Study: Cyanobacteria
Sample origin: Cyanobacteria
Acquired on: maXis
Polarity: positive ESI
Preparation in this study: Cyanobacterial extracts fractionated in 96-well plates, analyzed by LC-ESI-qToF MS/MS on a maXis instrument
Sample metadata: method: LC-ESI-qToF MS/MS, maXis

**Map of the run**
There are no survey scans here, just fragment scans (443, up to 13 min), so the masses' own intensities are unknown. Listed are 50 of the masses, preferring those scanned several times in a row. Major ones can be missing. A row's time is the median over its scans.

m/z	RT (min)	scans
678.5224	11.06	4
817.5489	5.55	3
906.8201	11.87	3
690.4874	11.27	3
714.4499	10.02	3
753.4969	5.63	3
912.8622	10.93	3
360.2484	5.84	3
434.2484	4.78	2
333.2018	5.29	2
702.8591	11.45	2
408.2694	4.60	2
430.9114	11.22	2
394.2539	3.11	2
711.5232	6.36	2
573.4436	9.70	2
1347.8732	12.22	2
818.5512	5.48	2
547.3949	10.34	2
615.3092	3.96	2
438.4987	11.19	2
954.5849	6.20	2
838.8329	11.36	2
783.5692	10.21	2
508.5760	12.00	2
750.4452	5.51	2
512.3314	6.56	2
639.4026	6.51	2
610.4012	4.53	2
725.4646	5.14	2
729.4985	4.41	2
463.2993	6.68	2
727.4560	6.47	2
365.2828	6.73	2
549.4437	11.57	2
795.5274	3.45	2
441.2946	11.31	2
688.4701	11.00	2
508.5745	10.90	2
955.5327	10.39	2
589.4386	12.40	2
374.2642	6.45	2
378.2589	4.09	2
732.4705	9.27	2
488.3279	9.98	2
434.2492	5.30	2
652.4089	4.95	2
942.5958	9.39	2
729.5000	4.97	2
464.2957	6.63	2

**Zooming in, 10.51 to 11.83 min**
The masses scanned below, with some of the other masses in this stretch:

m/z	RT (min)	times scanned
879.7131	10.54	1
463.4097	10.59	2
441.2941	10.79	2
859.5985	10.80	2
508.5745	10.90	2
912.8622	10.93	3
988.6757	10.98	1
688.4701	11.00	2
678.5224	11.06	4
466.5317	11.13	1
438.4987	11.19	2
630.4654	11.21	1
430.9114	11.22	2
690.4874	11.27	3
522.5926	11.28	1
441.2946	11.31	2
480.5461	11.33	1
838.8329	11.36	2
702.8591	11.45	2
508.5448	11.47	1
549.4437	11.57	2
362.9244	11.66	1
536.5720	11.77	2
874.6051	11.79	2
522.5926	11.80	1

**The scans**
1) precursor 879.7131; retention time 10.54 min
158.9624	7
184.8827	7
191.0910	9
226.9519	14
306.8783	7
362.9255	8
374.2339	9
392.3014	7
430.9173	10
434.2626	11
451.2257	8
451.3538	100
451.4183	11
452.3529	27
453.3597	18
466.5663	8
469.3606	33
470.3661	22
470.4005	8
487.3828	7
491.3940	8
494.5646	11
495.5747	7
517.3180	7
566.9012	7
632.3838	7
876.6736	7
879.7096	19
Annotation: Tentative composition C58H96NaO4+. A better scan would help confirm this.
Peak formulas, by exact mass:
  879.7096: C58H96NaO4+ precursor
  487.3828: C31H51O4+
  469.3606: C29H50NaO3+
  451.4183: C29H55O3+

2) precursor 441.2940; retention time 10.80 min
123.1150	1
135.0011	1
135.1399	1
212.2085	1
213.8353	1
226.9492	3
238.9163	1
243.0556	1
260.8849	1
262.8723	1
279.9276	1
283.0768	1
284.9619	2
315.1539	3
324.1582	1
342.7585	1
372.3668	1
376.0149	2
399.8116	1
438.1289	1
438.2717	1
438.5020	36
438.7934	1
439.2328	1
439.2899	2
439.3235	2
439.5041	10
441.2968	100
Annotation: Tentative composition C26H42NaO4+.

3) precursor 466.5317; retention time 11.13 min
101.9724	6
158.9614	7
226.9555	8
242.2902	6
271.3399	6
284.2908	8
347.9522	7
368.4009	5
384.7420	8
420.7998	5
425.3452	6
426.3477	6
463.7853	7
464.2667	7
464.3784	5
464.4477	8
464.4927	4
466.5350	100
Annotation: Tentative composition C32H68N+. A better scan would help confirm this.

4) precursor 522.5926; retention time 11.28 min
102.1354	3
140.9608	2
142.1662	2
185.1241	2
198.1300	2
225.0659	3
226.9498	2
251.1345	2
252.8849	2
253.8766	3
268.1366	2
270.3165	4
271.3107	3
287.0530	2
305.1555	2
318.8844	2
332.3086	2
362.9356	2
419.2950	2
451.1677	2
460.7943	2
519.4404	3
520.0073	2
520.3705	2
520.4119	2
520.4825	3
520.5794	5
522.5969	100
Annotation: Tentative composition C36H76N+. A better scan would help confirm this.

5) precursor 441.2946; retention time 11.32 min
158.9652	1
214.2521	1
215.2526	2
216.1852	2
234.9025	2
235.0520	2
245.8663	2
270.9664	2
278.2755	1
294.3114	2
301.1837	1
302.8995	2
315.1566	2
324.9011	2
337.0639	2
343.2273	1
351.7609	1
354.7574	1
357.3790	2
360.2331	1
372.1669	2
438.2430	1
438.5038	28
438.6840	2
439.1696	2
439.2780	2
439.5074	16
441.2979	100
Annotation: Tentative composition C26H42NaO4+. A better scan would help confirm this.

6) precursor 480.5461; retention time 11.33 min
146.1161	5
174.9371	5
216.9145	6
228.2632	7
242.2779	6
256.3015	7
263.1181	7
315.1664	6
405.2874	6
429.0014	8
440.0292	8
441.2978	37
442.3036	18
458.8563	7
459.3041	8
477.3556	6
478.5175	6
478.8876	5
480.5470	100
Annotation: Tentative composition C33H70N+. A better scan would help confirm this.

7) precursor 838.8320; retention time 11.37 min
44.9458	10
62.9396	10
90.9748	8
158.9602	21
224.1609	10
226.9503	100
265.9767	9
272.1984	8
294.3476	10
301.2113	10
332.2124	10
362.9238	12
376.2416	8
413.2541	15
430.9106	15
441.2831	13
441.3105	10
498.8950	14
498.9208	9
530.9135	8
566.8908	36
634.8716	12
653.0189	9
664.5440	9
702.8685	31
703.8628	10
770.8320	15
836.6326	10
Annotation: Probably not a sample metabolite as such: salt cluster ion, C12H8O20F6Na11+. A better scan would help confirm this.

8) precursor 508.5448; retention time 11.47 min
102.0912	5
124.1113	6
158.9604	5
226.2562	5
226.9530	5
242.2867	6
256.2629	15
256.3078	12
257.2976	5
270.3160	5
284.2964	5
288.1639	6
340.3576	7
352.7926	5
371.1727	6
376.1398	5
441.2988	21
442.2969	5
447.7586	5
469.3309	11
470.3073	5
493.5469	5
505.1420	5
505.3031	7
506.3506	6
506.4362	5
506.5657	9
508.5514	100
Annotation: Tentative composition C34H70NO+. A better scan would help confirm this.

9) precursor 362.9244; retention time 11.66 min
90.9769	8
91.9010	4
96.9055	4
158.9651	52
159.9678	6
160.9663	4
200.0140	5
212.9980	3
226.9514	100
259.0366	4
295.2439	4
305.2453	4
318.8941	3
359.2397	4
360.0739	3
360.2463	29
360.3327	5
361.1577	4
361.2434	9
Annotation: Likely salt cluster ion.

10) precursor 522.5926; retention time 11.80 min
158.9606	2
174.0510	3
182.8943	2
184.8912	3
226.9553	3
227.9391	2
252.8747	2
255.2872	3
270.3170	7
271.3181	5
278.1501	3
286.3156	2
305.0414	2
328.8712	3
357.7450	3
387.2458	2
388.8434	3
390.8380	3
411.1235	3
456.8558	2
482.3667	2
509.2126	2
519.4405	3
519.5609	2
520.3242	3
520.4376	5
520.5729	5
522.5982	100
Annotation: Tentative composition C36H76N+. A better scan would help confirm this.

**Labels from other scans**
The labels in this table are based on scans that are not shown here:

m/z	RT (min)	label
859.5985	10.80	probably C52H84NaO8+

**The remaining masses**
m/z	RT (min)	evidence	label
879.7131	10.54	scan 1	tentatively C58H96NaO4+
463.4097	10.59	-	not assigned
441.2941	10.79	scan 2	tentatively C26H42NaO4+
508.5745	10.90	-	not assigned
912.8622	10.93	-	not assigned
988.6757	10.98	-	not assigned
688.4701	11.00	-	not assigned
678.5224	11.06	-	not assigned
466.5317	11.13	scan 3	tentatively C32H68N+
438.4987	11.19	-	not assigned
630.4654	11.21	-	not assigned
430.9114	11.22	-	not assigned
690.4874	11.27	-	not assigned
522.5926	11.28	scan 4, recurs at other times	tentatively C36H76N+ (perhaps background, or a peak's tail)
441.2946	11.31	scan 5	tentatively C26H42NaO4+
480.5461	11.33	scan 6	tentatively C33H70N+
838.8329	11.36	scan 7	probably a salt cluster ion
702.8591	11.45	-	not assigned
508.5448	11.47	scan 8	tentatively C34H70NO+
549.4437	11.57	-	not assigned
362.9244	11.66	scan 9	probably a salt cluster ion
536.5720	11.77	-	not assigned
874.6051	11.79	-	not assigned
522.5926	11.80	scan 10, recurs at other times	tentatively C36H76N+ (perhaps background, or a peak's tail)